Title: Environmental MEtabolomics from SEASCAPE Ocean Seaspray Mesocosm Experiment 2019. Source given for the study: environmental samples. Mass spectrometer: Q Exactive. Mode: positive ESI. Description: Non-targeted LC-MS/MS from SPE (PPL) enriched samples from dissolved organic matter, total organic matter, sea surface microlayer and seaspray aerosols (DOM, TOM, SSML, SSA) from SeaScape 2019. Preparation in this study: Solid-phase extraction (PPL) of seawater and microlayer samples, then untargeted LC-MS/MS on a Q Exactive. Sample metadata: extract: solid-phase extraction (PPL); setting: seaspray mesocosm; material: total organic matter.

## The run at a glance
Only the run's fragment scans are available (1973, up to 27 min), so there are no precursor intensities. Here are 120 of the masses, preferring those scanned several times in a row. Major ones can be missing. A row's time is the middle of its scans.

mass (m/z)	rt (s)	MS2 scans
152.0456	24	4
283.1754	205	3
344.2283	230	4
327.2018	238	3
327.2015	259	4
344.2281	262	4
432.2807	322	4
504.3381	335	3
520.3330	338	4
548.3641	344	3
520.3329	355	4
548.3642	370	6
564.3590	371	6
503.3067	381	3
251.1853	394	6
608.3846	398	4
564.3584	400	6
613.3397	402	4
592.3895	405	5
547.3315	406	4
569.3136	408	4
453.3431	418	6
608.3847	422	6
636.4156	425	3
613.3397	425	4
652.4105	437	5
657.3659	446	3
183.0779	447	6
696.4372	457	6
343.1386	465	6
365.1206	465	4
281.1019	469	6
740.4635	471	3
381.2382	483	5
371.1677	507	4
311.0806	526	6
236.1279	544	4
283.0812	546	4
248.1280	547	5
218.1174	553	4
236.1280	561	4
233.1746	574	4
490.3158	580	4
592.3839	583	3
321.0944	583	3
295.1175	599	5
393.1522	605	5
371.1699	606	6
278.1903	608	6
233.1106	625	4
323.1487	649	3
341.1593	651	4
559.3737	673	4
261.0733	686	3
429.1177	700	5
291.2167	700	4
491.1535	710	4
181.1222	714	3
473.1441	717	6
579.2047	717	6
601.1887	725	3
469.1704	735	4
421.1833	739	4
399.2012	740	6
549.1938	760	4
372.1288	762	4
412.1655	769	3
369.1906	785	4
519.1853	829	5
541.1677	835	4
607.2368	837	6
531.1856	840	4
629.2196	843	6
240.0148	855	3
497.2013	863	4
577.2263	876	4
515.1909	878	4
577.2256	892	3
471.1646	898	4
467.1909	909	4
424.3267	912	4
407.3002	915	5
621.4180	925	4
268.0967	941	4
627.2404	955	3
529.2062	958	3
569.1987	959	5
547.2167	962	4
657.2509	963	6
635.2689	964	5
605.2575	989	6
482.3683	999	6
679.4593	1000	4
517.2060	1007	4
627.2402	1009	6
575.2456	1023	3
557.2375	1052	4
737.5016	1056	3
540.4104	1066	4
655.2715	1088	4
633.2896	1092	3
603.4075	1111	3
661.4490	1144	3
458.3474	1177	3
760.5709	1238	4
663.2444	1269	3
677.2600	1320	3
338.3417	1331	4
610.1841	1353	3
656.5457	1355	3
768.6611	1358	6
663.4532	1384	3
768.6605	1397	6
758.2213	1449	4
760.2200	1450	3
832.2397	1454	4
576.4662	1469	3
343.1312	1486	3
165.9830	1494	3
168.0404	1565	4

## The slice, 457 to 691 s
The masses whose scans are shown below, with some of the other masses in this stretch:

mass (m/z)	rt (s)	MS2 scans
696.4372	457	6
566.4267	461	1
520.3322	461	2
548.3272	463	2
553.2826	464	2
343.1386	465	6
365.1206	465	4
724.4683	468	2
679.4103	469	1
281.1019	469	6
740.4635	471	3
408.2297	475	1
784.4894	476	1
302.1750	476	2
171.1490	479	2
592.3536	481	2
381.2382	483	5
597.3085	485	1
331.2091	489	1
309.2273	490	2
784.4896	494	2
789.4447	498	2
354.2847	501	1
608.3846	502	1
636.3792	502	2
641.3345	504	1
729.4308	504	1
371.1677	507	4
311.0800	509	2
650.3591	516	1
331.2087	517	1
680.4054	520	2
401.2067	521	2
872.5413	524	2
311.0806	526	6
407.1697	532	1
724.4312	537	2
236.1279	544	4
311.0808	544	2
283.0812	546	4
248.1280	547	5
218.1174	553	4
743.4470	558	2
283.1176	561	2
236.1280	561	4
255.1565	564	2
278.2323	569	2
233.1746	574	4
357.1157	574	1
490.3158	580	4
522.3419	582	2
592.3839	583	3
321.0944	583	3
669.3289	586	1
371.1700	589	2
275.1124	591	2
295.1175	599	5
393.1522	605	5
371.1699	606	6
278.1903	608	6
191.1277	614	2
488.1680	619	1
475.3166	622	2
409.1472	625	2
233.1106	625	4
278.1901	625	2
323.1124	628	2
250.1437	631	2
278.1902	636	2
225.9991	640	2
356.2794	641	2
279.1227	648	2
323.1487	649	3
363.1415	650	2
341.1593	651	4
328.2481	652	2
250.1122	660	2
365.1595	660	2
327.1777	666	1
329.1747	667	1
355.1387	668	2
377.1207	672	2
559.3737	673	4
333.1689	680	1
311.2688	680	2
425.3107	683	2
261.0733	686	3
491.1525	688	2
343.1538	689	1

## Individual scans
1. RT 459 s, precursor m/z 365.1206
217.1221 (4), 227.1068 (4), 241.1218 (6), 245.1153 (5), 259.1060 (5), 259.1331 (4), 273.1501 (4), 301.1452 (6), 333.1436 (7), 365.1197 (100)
Ion formula C16H22NaO8+; adduct and structure open. Another ion of the same compound would help confirm this.

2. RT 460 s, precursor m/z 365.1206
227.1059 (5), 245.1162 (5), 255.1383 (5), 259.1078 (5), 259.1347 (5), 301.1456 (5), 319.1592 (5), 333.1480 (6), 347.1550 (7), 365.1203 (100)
Best ion formula, uncertain: C16H22NaO8+. A better scan would help confirm this.

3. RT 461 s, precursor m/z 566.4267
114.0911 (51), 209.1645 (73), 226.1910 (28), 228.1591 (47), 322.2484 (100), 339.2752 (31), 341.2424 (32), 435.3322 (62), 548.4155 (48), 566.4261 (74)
Best ion formula, uncertain: C30H56N5O5+. Estimated probability 0.64.
Assigned peaks:
114.0911 C6H12NO+
209.1645 C12H21N2O+
226.1910 C12H24N3O+
228.1591 C12H22NO3+
322.2484 C18H32N3O2+
339.2752 C18H35N4O2+
435.3322 C24H43N4O3+ (C6H13NO2 lost)
548.4155 C30H54N5O4+ (H2O lost)
566.4261 precursor
Candidates for C30H55N5O5 [M+H]+, with the chance of each:
O=C1CCCCCNC(=O)CCCCCNC(=O)CCCCCNC(=O)CCCCCNC(=O)CCCCCN1 (0.11)
N#CCCCCCNC(=O)CCCCCNC(=O)CCCCCNC(=O)CCCCCNC(=O)CCCCCO (in silico) (0.07)
none of these (0.82)

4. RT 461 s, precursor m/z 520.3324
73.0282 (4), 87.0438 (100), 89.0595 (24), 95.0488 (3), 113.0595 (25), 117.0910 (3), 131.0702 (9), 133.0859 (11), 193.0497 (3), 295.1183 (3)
Tentatively undecaethylene glycol, OCCOCCOCCOCCOCCOCCOCCOCCOCCOCCOCCO (C22H46O12, [M+NH4]+). Estimated probability 0.70.
Assigned peaks:
73.0282 C3H5O2+
87.0438 C4H7O2+
89.0595 C4H9O2+
113.0595 C6H9O2+
131.0702 C6H11O3+
133.0859 C6H13O3+
Candidates for C22H46O12 [M+NH4]+, with the chance of each:
undecaethylene glycol, OCCOCCOCCOCCOCCOCCOCCOCCOCCOCCOCCO (0.70)
none of these (0.30)

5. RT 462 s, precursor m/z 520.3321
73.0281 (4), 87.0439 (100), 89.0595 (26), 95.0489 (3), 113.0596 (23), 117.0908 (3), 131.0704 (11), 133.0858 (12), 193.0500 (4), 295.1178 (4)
Tentatively undecaethylene glycol, OCCOCCOCCOCCOCCOCCOCCOCCOCCOCCOCCO (C22H46O12, [M+NH4]+). Estimated probability 0.70. Likely class: Organooxygen compounds.
Assigned peaks:
87.0439 C4H7O2+
89.0595 C4H9O2+
113.0596 C6H9O2+
131.0704 C6H11O3+
133.0858 C6H13O3+
193.0500 C10H9O4+
Candidates for C22H46O12 [M+NH4]+, with the chance of each:
undecaethylene glycol, OCCOCCOCCOCCOCCOCCOCCOCCOCCOCCOCCO (0.70)
none of these (0.30)

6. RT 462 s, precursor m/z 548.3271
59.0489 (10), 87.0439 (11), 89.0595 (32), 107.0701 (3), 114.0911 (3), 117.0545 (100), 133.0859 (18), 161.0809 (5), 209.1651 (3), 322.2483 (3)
[M+NH4]+ of C23H46O13, probably COC(=O)COCCOCCOCCOCCOCCOCCOCCOCCOCCOCCO. Estimated probability 0.72. Likely class: Carboxylic acids and derivatives.
Assigned peaks:
59.0489 C3H7O+
87.0439 C4H7O2+
89.0595 C4H9O2+ (*CCOCCO)
117.0545 C5H9O3+
133.0859 C6H13O3+ (*CCOCCOCCO)
161.0809 C7H13O4+
Candidates for C23H46O13 [M+NH4]+, with the chance of each:
COC(=O)COCCOCCOCCOCCOCCOCCOCCOCCOCCOCCO (0.72)
O=C(O)CCOCCOCCOCCOCCOCCOCCOCCOCCOCCOCCO (0.04)
none of these (0.24)

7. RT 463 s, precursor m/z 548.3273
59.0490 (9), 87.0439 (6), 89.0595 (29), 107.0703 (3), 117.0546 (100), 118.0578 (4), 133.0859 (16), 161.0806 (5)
[M+NH4]+ of C23H46O13, probably COC(=O)COCCOCCOCCOCCOCCOCCOCCOCCOCCOCCO. Estimated probability 0.73. Likely class: Carboxylic acids and derivatives.
Assigned peaks:
59.0490 C3H7O+
87.0439 C4H7O2+
89.0595 C4H9O2+ (*CCOCCO)
117.0546 C5H9O3+
133.0859 C6H13O3+ (*CCOCCOCCO)
161.0806 C7H13O4+
Candidates for C23H46O13 [M+NH4]+, with the chance of each:
COC(=O)COCCOCCOCCOCCOCCOCCOCCOCCOCCOCCO (0.73)
O=C(O)CCOCCOCCOCCOCCOCCOCCOCCOCCOCCOCCO (0.04)
none of these (0.23)

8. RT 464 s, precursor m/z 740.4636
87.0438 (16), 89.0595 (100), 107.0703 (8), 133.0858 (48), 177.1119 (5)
[M+NH4]+ of C32H66O17, probably HO-PEG16-OH, OCCOCCOCCOCCOCCOCCOCCOCCOCCOCCOCCOCCOCCOCCOCCOCCO. Estimated probability 0.84. Likely class: Organooxygen compounds.
Assigned peaks:
87.0438 C4H7O2+
89.0595 C4H9O2+ (*CCOCCO)
107.0703 C4H11O3+ (*OCCOCCO)
133.0858 C6H13O3+ (*CCOCCOCCO)
177.1119 C8H17O4+ (*CCOCCOCCOCCO)
Candidates for C32H66O17 [M+NH4]+, with the chance of each:
HO-PEG16-OH, OCCOCCOCCOCCOCCOCCOCCOCCOCCOCCOCCOCCOCCOCCOCCOCCO (0.84)
none of these (0.16)

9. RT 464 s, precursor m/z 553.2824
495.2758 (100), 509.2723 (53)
Appears at about the same time as scan 6, and the two masses fit one molecule, C23H46O13, as [M+NH4]+ there and [M+Na]+ here. Tentatively COC(=O)COCCOCCOCCOCCOCCOCCOCCOCCOCCOCCO (C23H46O13, [M+Na]+). Estimated probability 0.69. Likely class: Carboxylic acids and derivatives. Another ion of the same compound would help confirm this.
Assigned peaks:
495.2758 C21H44NaO11+ (C2H2O2 lost)

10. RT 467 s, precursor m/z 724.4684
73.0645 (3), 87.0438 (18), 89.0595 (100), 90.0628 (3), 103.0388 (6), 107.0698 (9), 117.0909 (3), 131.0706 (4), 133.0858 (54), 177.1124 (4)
Best ion formula, uncertain: C32H70NO16+. Estimated probability 0.59.
Assigned peaks:
87.0438 C4H7O2+
89.0595 C4H9O2+
103.0388 C4H7O3+
107.0698 C4H11O3+
133.0858 C6H13O3+
177.1124 C8H17O4+
Candidates for C32H66O16 [M+NH4]+, with the chance of each:
OCCOCCOCCOCCOCCOCCOCCOCCCCOCCOCCOCCOCCOCCOCCOCCO (in silico) (0.11)
CCOCCOCCOCCOCCOCCOCCOCCOCCOCCOCCOCCOCCOCCOCCOCCO (0.04)
none of these (0.85)

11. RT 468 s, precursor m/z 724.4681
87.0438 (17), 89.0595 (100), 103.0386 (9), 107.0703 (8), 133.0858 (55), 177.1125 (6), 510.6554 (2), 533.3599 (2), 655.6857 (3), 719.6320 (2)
Best ion formula, uncertain: C32H70NO16+. Estimated probability 0.59.
Assigned peaks:
87.0438 C4H7O2+
89.0595 C4H9O2+
103.0386 C4H7O3+
107.0703 C4H11O3+
133.0858 C6H13O3+
177.1125 C8H17O4+
Candidates for C32H66O16 [M+NH4]+, with the chance of each:
OCCOCCOCCOCCOCCOCCOCCOCCCCOCCOCCOCCOCCOCCOCCOCCO (in silico) (0.11)
CCOCCOCCOCCOCCOCCOCCOCCOCCOCCOCCOCCOCCOCCOCCOCCO (0.04)
none of these (0.85)

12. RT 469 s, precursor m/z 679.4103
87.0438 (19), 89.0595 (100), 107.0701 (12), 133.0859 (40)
[M+H]+ of C30H62O16, probably HO-PEG15-OH, OCCOCCOCCOCCOCCOCCOCCOCCOCCOCCOCCOCCOCCOCCOCCO. Estimated probability 0.86. Likely class: Organooxygen compounds.
Assigned peaks:
87.0438 C4H7O2+
89.0595 C4H9O2+ (*CCOCCO)
107.0701 C4H11O3+ (*OCCOCCO)
133.0859 C6H13O3+ (*CCOCCOCCO)
Candidates for C30H62O16 [M+H]+, with the chance of each:
HO-PEG15-OH, OCCOCCOCCOCCOCCOCCOCCOCCOCCOCCOCCOCCOCCOCCOCCO (0.86)
none of these (0.14)

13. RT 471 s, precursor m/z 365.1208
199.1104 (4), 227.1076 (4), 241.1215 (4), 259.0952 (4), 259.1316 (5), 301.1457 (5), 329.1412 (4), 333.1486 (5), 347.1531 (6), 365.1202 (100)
Ion formula C16H22NaO8+; adduct and structure open. Another ion of the same compound would help confirm this.

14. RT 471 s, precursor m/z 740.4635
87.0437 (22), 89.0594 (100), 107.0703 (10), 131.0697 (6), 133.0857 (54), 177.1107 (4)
[M+NH4]+ of C32H66O17, probably HO-PEG16-OH, OCCOCCOCCOCCOCCOCCOCCOCCOCCOCCOCCOCCOCCOCCOCCOCCO. Estimated probability 0.84. Likely class: Organooxygen compounds.
Assigned peaks:
87.0437 C4H7O2+
89.0594 C4H9O2+ (*CCOCCO)
107.0703 C4H11O3+ (*OCCOCCO)
131.0697 C6H11O3+
133.0857 C6H13O3+ (*CCOCCOCCO)
Candidates for C32H66O17 [M+NH4]+, with the chance of each:
HO-PEG16-OH, OCCOCCOCCOCCOCCOCCOCCOCCOCCOCCOCCOCCOCCOCCOCCOCCO (0.84)
none of these (0.16)

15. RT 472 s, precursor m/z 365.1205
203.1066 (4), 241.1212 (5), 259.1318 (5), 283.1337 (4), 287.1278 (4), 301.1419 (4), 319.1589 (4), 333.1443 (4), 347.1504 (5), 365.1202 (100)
Best ion formula, uncertain: C16H22NaO8+. A better scan would help confirm this.

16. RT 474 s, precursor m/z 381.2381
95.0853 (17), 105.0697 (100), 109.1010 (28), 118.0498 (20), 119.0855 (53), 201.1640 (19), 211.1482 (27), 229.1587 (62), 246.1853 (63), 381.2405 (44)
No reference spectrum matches. Formula candidates: C20H33N2O5+, score 0.71. If right, neutral C20H32N2O5, [M+H]+. Under C20H33N2O5+: assigned product ions: 246.1853 C16H24NO+, 229.1587 C16H21O+, 201.1640 C15H21+, 119.0855 C9H11+, 118.0498 C4H8NO3+, 109.1010 C8H13+, 105.0697 C8H9+, 95.0853 C7H11+.

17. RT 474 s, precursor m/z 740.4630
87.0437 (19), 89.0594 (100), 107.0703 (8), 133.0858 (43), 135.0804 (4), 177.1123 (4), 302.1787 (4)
[M+NH4]+ of C32H66O17, probably HO-PEG16-OH, OCCOCCOCCOCCOCCOCCOCCOCCOCCOCCOCCOCCOCCOCCOCCOCCO. Estimated probability 0.84. Likely class: Organooxygen compounds.
Assigned peaks:
87.0437 C4H7O2+
89.0594 C4H9O2+ (*CCOCCO)
107.0703 C4H11O3+ (*OCCOCCO)
133.0858 C6H13O3+ (*CCOCCOCCO)
135.0804 C9H11O+
Candidates for C32H66O17 [M+NH4]+, with the chance of each:
HO-PEG16-OH, OCCOCCOCCOCCOCCOCCOCCOCCOCCOCCOCCOCCOCCOCCOCCOCCO (0.84)
none of these (0.16)

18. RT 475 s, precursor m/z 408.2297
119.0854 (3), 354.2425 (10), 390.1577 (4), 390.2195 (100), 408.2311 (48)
Best ion formula, uncertain: C23H35ClNO3+. Estimated probability 0.57.
Assigned peaks:
354.2425 C23H32NO2+
390.2195 C23H33ClNO2+ (H2O lost)
408.2311 precursor
Candidates for C23H34ClNO3 [M+H]+, with the chance of each:
CCCCCC(O)c1ccc(N2CCC(Cl)C2CC=CCCCC(=O)O)cc1 (0.36)
Pinnarine, CC1=CCC2CCCC3(CCCC3C(C)C=CC(O)C=C(Cl)CCOC1=O)N2 (0.11)
none of these (0.53)

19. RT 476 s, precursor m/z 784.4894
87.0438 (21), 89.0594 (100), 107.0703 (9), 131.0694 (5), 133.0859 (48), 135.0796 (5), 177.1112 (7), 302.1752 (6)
[M+NH4]+ of C34H70O18, probably HO-PEG17-OH, OCCOCCOCCOCCOCCOCCOCCOCCOCCOCCOCCOCCOCCOCCOCCOCCOCCO. Estimated probability 0.87. Likely class: Organooxygen compounds.
Assigned peaks:
87.0438 C4H7O2+
89.0594 C4H9O2+ (*CCOCCO)
107.0703 C4H11O3+ (*OCCOCCO)
131.0694 C6H11O3+
133.0859 C6H13O3+ (*CCOCCOCCO)
135.0796 C9H11O+
177.1112 C8H17O4+ (*CCOCCOCCOCCO)
302.1752 C18H24NO3+
Candidates for C34H70O18 [M+NH4]+, with the chance of each:
HO-PEG17-OH, OCCOCCOCCOCCOCCOCCOCCOCCOCCOCCOCCOCCOCCOCCOCCOCCOCCO (0.87)
none of these (0.13)

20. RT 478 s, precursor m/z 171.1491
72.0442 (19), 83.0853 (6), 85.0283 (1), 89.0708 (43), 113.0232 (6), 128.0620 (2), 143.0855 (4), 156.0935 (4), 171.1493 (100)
Likely formula C9H18N2O ([M+H]+, ion C9H19N2O+). Estimated probability 0.88.
Assigned peaks:
72.0442 C3H6NO+ (C6H13N lost)
83.0853 C6H11+ (C3H8N2O lost)
89.0708 C3H9N2O+ (C6H10 lost)
171.1493 precursor
Candidates for C9H18N2O [M+H]+, with the chance of each:
3-Cyclohexyl-1,1-dimethylurea, CN(C)C(=O)NC1CCCCC1 (0.27)
none of these (0.73)

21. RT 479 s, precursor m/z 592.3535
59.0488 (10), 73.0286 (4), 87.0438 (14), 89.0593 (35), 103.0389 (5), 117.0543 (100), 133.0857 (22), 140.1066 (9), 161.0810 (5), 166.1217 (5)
[M+NH4]+ of C25H50O14, probably COC(=O)COCCOCCOCCOCCOCCOCCOCCOCCOCCOCCOCCO. Estimated probability 0.72.
Assigned peaks:
59.0488 C3H7O+
73.0286 C3H5O2+
87.0438 C4H7O2+
89.0593 C4H9O2+ (*CCOCCO)
103.0389 C4H7O3+
117.0543 C5H9O3+
133.0857 C6H13O3+ (*CCOCCOCCO)
161.0810 C7H13O4+
166.1217 C10H16NO+
Candidates for C25H50O14 [M+NH4]+, with the chance of each:
COC(=O)COCCOCCOCCOCCOCCOCCOCCOCCOCCOCCOCCO (0.72)
none of these (0.28)

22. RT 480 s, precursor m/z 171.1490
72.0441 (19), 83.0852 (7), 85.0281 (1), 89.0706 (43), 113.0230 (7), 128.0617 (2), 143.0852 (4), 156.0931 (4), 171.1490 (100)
Likely formula C9H18N2O ([M+H]+, ion C9H19N2O+). Estimated probability 0.87.
Assigned peaks:
72.0441 C3H6NO+ (C6H13N lost)
83.0852 C6H11+ (C3H8N2O lost)
89.0706 C3H9N2O+ (C6H10 lost)
171.1490 precursor
Candidates for C9H18N2O [M+H]+, with the chance of each:
3-Cyclohexyl-1,1-dimethylurea, CN(C)C(=O)NC1CCCCC1 (0.27)
none of these (0.73)

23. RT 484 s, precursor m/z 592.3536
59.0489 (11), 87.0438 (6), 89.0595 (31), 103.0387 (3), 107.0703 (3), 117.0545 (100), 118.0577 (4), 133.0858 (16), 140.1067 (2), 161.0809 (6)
[M+NH4]+ of C25H50O14, probably COC(=O)COCCOCCOCCOCCOCCOCCOCCOCCOCCOCCOCCO. Estimated probability 0.73. Likely class: Carboxylic acids and derivatives.
Assigned peaks:
59.0489 C3H7O+
87.0438 C4H7O2+
89.0595 C4H9O2+ (*CCOCCO)
117.0545 C5H9O3+
133.0858 C6H13O3+ (*CCOCCOCCO)
161.0809 C7H13O4+
Candidates for C25H50O14 [M+NH4]+, with the chance of each:
COC(=O)COCCOCCOCCOCCOCCOCCOCCOCCOCCOCCOCCO (0.73)
none of these (0.27)

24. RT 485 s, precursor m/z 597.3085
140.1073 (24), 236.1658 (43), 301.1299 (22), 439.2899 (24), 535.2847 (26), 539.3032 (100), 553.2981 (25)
Elutes with scan 21, and together they fit one molecule, C25H50O14, as [M+NH4]+ there and [M+Na]+ here. The ion is then C25H50NaO14+.

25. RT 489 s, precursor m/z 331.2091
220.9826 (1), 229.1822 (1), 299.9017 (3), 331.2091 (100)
Ion formula C15H32NaO6+; adduct and structure open. Another ion of the same compound would help confirm this.

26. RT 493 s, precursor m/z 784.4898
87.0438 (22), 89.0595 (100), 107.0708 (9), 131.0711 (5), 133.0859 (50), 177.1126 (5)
[M+NH4]+ of C34H70O18, probably HO-PEG17-OH, OCCOCCOCCOCCOCCOCCOCCOCCOCCOCCOCCOCCOCCOCCOCCOCCOCCO. Estimated probability 0.87. Likely class: Organooxygen compounds.
Assigned peaks:
87.0438 C4H7O2+
89.0595 C4H9O2+ (*CCOCCO)
107.0708 C4H11O3+ (*OCCOCCO)
131.0711 C6H11O3+
133.0859 C6H13O3+ (*CCOCCOCCO)
177.1126 C8H17O4+ (*CCOCCOCCOCCO)
Candidates for C34H70O18 [M+NH4]+, with the chance of each:
HO-PEG17-OH, OCCOCCOCCOCCOCCOCCOCCOCCOCCOCCOCCOCCOCCOCCOCCOCCOCCO (0.87)
none of these (0.13)

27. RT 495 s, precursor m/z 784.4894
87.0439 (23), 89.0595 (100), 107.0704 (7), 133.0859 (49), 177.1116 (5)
[M+NH4]+ of C34H70O18, probably HO-PEG17-OH, OCCOCCOCCOCCOCCOCCOCCOCCOCCOCCOCCOCCOCCOCCOCCOCCOCCO. Estimated probability 0.87. Likely class: Organooxygen compounds.
Assigned peaks:
87.0439 C4H7O2+
89.0595 C4H9O2+ (*CCOCCO)
107.0704 C4H11O3+ (*OCCOCCO)
133.0859 C6H13O3+ (*CCOCCOCCO)
177.1116 C8H17O4+ (*CCOCCOCCOCCO)
Candidates for C34H70O18 [M+NH4]+, with the chance of each:
HO-PEG17-OH, OCCOCCOCCOCCOCCOCCOCCOCCOCCOCCOCCOCCOCCOCCOCCOCCOCCO (0.87)
none of these (0.13)

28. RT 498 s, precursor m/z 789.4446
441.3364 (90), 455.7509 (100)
Appears at about the same time as scan 26, and together they fit one molecule, C34H70O18, as [M+NH4]+ there and [M+Na]+ here. The ion is then C34H70NaO18+.

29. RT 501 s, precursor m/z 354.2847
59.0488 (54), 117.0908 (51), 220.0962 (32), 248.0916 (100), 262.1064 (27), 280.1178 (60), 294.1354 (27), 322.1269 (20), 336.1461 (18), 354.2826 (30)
Likely formula C17H36O6 ([M+NH4]+, ion C17H40NO6+). Some main peaks are unassigned, so the spectrum may be mixed.

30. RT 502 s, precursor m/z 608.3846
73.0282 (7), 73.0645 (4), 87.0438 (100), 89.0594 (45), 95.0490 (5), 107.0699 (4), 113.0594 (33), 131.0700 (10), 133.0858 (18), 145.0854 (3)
[M+NH4]+ of C26H54O14, probably HO-PEG13-OH, OCCOCCOCCOCCOCCOCCOCCOCCOCCOCCOCCOCCOCCO. Estimated probability 0.78. Likely class: Organooxygen compounds.
Assigned peaks:
73.0282 C3H5O2+
87.0438 C4H7O2+
89.0594 C4H9O2+ (*CCOCCO)
95.0490 C6H7O+
113.0594 C6H9O2+
131.0700 C6H11O3+
133.0858 C6H13O3+ (*CCOCCOCCO)
Candidates for C26H54O14 [M+NH4]+, with the chance of each:
HO-PEG13-OH, OCCOCCOCCOCCOCCOCCOCCOCCOCCOCCOCCOCCOCCO (0.78)
none of these (0.22)

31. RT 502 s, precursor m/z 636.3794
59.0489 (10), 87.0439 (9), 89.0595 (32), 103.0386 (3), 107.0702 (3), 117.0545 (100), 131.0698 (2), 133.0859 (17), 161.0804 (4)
[M+NH4]+ of C27H54O15, probably COC(=O)COCCOCCOCCOCCOCCOCCOCCOCCOCCOCCOCCOCCO. Estimated probability 0.74. Likely class: Carboxylic acids and derivatives.
Assigned peaks:
59.0489 C3H7O+
87.0439 C4H7O2+
89.0595 C4H9O2+ (*CCOCCO)
117.0545 C5H9O3+
133.0859 C6H13O3+ (*CCOCCOCCO)
161.0804 C7H13O4+
Candidates for C27H54O15 [M+NH4]+, with the chance of each:
COC(=O)COCCOCCOCCOCCOCCOCCOCCOCCOCCOCCOCCOCCO (0.74)
O=C(O)CCOCCOCCOCCOCCOCCOCCOCCOCCOCCOCCOCCOCCO (0.06)
none of these (0.20)

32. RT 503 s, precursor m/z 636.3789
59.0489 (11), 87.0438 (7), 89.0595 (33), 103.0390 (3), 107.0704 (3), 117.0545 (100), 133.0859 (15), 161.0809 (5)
[M+NH4]+ of C27H54O15, probably COC(=O)COCCOCCOCCOCCOCCOCCOCCOCCOCCOCCOCCOCCO. Estimated probability 0.74.
Assigned peaks:
59.0489 C3H7O+
87.0438 C4H7O2+
89.0595 C4H9O2+ (*CCOCCO)
117.0545 C5H9O3+
133.0859 C6H13O3+ (*CCOCCOCCO)
161.0809 C7H13O4+
Candidates for C27H54O15 [M+NH4]+, with the chance of each:
COC(=O)COCCOCCOCCOCCOCCOCCOCCOCCOCCOCCOCCOCCO (0.74)
O=C(O)CCOCCOCCOCCOCCOCCOCCOCCOCCOCCOCCOCCOCCO (0.06)
none of these (0.20)

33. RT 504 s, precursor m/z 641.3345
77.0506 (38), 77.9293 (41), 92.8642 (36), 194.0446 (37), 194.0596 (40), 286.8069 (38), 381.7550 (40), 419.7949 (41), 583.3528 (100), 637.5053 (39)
Comes out with scan 31, and together they fit one molecule, C27H54O15, as [M+NH4]+ there and [M+Na]+ here. That would make the ion C27H54NaO15+.

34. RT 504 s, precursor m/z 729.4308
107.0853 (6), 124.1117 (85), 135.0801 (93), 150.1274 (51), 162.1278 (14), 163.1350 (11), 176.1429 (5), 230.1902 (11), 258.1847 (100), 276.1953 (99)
Best ion formula, uncertain: C40H61N2O10+. Estimated probability 0.56.
Assigned peaks:
107.0853 C8H11+
124.1117 C8H14N+
135.0801 C9H11O+
150.1274 C10H16N+
162.1278 C11H16N+
163.1350 C11H17N+•
176.1429 C12H18N+
230.1902 C16H24N+
258.1847 C17H24NO+
276.1953 C17H26NO2+

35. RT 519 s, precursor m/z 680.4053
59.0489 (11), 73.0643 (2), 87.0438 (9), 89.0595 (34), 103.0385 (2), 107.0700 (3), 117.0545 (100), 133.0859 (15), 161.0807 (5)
Tentatively COC(=O)COCCOCCOCCOCCOCCOCCOCCOCCOCCOCCOCCOCCOCCO (C29H58O16, [M+NH4]+). Estimated probability 0.69. Likely class: Carboxylic acids and derivatives.
Assigned peaks:
59.0489 C3H7O+
87.0438 C4H7O2+
89.0595 C4H9O2+
117.0545 C5H9O3+
133.0859 C6H13O3+
161.0807 C7H13O4+
Candidates for C29H58O16 [M+NH4]+, with the chance of each:
COC(=O)COCCOCCOCCOCCOCCOCCOCCOCCOCCOCCOCCOCCOCCO (0.69)
O=C(O)CCOCCOCCOCCOCCOCCOCCOCCOCCOCCOCCOCCOCCOCCO (0.03)
none of these (0.28)

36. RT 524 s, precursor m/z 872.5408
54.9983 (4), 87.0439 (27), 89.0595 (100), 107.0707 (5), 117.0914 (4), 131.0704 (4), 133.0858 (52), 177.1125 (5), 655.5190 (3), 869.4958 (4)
[M+NH4]+ of C38H78O20, probably OCCOCCOCCOCCOCCOCCOCCOCCOCCOCCOCCOCCOCCOCCOCCOCCOCCOCCOCCO. Estimated probability 0.72. Likely class: Organooxygen compounds.
Assigned peaks:
87.0439 C4H7O2+
89.0595 C4H9O2+ (*CCOCCO)
107.0707 C4H11O3+ (*OCCOCCO)
131.0704 C6H11O3+
133.0858 C6H13O3+ (*CCOCCOCCO)
177.1125 C8H17O4+ (*CCOCCOCCOCCO)
Candidates for C38H78O20 [M+NH4]+, with the chance of each:
OCCOCCOCCOCCOCCOCCOCCOCCOCCOCCOCCOCCOCCOCCOCCOCCOCCOCCOCCO (0.72)
none of these (0.28)

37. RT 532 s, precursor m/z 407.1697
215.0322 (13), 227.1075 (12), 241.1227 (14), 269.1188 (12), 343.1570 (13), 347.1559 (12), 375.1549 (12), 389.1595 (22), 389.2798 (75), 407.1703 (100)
Likely formula C21H26O8 ([M+H]+, ion C21H27O8+).

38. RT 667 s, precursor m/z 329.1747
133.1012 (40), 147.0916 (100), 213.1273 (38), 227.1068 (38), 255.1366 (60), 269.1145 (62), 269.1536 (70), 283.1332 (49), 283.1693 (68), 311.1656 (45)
Ion formula C20H25O4+; adduct and structure open. Estimated probability 0.99.
Assigned peaks:
133.1012 C10H13+ (C10H12O4 lost)
213.1273 C15H17O+ (C5H8O3 lost)
227.1068 C15H15O2+ (C5H10O2 lost)
269.1536 C18H21O2+ (C2H4O2 lost)
283.1332 C18H19O3+ (C2H6O lost)
283.1693 C19H23O2+ (CH2O2 lost)

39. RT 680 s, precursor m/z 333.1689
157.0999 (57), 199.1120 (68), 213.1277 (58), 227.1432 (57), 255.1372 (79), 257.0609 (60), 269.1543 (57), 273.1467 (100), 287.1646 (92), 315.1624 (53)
Best ion formula, uncertain: C19H25O5+. A better scan would help confirm this. Estimated probability 0.79.
Assigned peaks:
199.1120 C14H15O+ (C5H10O4 lost)
213.1277 C15H17O+ (C4H8O4 lost)
227.1432 C16H19O+ (C3H6O4 lost)
255.1372 C17H19O2+ (C2H6O3 lost)
269.1543 C18H21O2+ (CH2O2 + H2O lost)
287.1646 C18H23O3+ (CH2O2 lost)

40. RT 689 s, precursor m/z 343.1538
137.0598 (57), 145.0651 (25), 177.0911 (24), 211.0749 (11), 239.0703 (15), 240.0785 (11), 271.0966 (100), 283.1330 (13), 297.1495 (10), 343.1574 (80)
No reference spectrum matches. No confident formula. Mass differences fit CH2O2 to 297.1495, C2H4O2 to 283.1330. Small ions: 137.0598 C8H9O2+.

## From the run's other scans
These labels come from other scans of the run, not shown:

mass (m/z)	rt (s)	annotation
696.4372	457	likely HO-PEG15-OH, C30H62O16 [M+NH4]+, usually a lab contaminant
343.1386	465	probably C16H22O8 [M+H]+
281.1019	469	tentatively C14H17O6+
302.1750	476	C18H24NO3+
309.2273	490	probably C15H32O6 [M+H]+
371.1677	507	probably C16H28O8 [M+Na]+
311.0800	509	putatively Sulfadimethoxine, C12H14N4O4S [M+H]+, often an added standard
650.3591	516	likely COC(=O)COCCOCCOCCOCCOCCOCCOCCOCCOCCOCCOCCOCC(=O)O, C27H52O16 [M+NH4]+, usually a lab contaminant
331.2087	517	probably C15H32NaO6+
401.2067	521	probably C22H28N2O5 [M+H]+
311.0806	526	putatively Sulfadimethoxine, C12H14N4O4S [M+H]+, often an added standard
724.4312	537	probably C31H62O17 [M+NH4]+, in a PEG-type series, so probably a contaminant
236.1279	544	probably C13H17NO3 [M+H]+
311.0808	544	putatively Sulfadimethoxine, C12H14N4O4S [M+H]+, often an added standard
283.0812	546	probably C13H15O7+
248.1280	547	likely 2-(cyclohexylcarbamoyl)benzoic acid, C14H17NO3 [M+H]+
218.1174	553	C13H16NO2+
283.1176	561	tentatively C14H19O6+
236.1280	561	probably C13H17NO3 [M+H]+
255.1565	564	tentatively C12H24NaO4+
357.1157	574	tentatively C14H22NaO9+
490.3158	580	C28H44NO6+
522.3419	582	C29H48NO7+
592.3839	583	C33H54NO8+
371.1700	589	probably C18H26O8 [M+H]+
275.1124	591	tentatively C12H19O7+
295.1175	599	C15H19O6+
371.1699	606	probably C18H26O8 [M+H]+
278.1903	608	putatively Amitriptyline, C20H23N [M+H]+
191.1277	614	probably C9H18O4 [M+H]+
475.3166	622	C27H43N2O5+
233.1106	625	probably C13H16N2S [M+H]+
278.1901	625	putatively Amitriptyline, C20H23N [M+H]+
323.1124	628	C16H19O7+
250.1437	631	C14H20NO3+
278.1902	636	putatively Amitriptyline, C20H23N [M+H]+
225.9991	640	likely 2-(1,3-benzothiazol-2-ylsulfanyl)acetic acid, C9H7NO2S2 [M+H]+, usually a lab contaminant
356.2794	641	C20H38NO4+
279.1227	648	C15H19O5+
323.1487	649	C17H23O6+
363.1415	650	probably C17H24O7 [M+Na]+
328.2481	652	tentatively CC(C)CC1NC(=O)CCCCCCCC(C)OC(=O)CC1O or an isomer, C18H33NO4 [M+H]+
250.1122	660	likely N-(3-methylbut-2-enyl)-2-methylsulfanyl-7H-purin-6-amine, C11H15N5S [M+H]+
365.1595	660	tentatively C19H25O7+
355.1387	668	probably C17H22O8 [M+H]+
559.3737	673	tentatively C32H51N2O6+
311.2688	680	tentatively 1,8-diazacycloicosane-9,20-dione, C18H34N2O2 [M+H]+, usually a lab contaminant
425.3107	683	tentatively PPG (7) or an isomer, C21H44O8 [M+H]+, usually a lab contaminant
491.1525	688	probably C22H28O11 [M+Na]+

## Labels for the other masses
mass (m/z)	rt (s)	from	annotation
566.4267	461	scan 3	tentatively C30H56N5O5+
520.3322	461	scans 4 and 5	tentatively undecaethylene glycol, C22H46O12 [M+NH4]+, usually a lab contaminant
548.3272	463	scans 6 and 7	likely COC(=O)COCCOCCOCCOCCOCCOCCOCCOCCOCCOCCO, C23H46O13 [M+NH4]+, usually a lab contaminant
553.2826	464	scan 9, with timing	probably [M+Na]+ of the molecule that gives 548.3272 (likely COC(=O)COCCOCCOCCOCCOCCOCCOCCOCCOCCOCCO), usually a lab contaminant
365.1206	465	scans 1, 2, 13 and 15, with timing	probably [M+Na]+ of the molecule that gives 343.1386 (C16H22O8)
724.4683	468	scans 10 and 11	tentatively C32H70NO16+, in a PEG-type series, so probably a contaminant
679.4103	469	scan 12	likely HO-PEG15-OH, C30H62O16 [M+H]+, usually a lab contaminant
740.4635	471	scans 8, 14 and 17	likely HO-PEG16-OH, C32H66O17 [M+NH4]+, usually a lab contaminant
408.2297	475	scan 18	tentatively C23H35ClNO3+
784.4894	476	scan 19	likely HO-PEG17-OH, C34H70O18 [M+NH4]+, usually a lab contaminant
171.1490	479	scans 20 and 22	probably C9H18N2O [M+H]+
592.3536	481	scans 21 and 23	likely COC(=O)COCCOCCOCCOCCOCCOCCOCCOCCOCCOCCOCCO, C25H50O14 [M+NH4]+, usually a lab contaminant
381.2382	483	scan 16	unknown
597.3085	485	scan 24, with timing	probably [M+Na]+ of the molecule that gives 592.3536 (likely COC(=O)COCCOCCOCCOCCOCCOCCOCCOCCOCCOCCOCCO), usually a lab contaminant
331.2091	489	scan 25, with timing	probably [M+Na]+ of the molecule that gives 309.2273 (C15H32O6)
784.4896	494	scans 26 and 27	likely HO-PEG17-OH, C34H70O18 [M+NH4]+, usually a lab contaminant
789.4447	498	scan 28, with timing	probably [M+Na]+ of the molecule that gives 784.4896 (likely HO-PEG17-OH), usually a lab contaminant
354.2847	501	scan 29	probably C17H36O6 [M+NH4]+ (the spectrum may be mixed)
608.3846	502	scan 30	likely HO-PEG13-OH, C26H54O14 [M+NH4]+, usually a lab contaminant
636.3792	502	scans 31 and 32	likely COC(=O)COCCOCCOCCOCCOCCOCCOCCOCCOCCOCCOCCOCCO, C27H54O15 [M+NH4]+, usually a lab contaminant
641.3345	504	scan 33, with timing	probably [M+Na]+ of the molecule that gives 636.3792 (C27H54O15), usually a lab contaminant
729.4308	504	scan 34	tentatively C40H61N2O10+
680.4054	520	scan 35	tentatively COC(=O)COCCOCCOCCOCCOCCOCCOCCOCCOCCOCCOCCOCCOCCO, C29H58O16 [M+NH4]+, usually a lab contaminant
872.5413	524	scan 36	likely OCCOCCOCCOCCOCCOCCOCCOCCOCCOCCOCCOCCOCCOCCOCCOCCOCCOCCOCCO, C38H78O20 [M+NH4]+, usually a lab contaminant
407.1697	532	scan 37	probably C21H26O8 [M+H]+
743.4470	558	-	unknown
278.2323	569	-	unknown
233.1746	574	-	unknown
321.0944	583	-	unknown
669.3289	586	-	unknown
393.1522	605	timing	probably [M+Na]+ of the molecule that gives 371.1699 (C18H26O8)
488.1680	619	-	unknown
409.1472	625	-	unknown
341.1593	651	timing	probably [M+H]+ of the molecule that gives 363.1415 (C17H24O7)
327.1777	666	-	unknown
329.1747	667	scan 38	C20H25O4+
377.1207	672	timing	probably [M+Na]+ of the molecule that gives 355.1387 (C17H22O8)
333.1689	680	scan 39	tentatively C19H25O5+
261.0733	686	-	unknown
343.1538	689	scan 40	unknown

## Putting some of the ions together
- At 463 s, 2 masses probably come from one molecule, likely COC(=O)COCCOCCOCCOCCOCCOCCOCCOCCOCCOCCO (C23H46O13), usually a lab contaminant: 548.3272 [M+NH4]+ and 553.2826 [M+Na]+.
- At 465 s, 2 masses probably come from one molecule, C16H22O8: 343.1386 [M+H]+ and 365.1206 [M+Na]+.
- At 481 s, 2 masses probably come from one molecule, likely COC(=O)COCCOCCOCCOCCOCCOCCOCCOCCOCCOCCOCCO (C25H50O14), usually a lab contaminant: 592.3536 [M+NH4]+ and 597.3085 [M+Na]+.
- At 490 s, 2 masses probably come from one molecule, C15H32O6: 309.2273 [M+H]+ and 331.2091 [M+Na]+.
- At 494 s, 2 masses probably come from one molecule, likely HO-PEG17-OH (C34H70O18), usually a lab contaminant: 784.4896 [M+NH4]+ and 789.4447 [M+Na]+.
- At 502 s, 2 masses probably come from one molecule, likely COC(=O)COCCOCCOCCOCCOCCOCCOCCOCCOCCOCCOCCOCCO (C27H54O15), usually a lab contaminant: 636.3792 [M+NH4]+ and 641.3345 [M+Na]+.
- At 606 s, 2 masses probably come from one molecule, C18H26O8: 371.1699 [M+H]+ and 393.1522 [M+Na]+.
- At 650 s, 2 masses probably come from one molecule, C17H24O7: 363.1415 [M+Na]+ and 341.1593 [M+H]+.
- At 668 s, 2 masses probably come from one molecule, C17H22O8: 355.1387 [M+H]+ and 377.1207 [M+Na]+.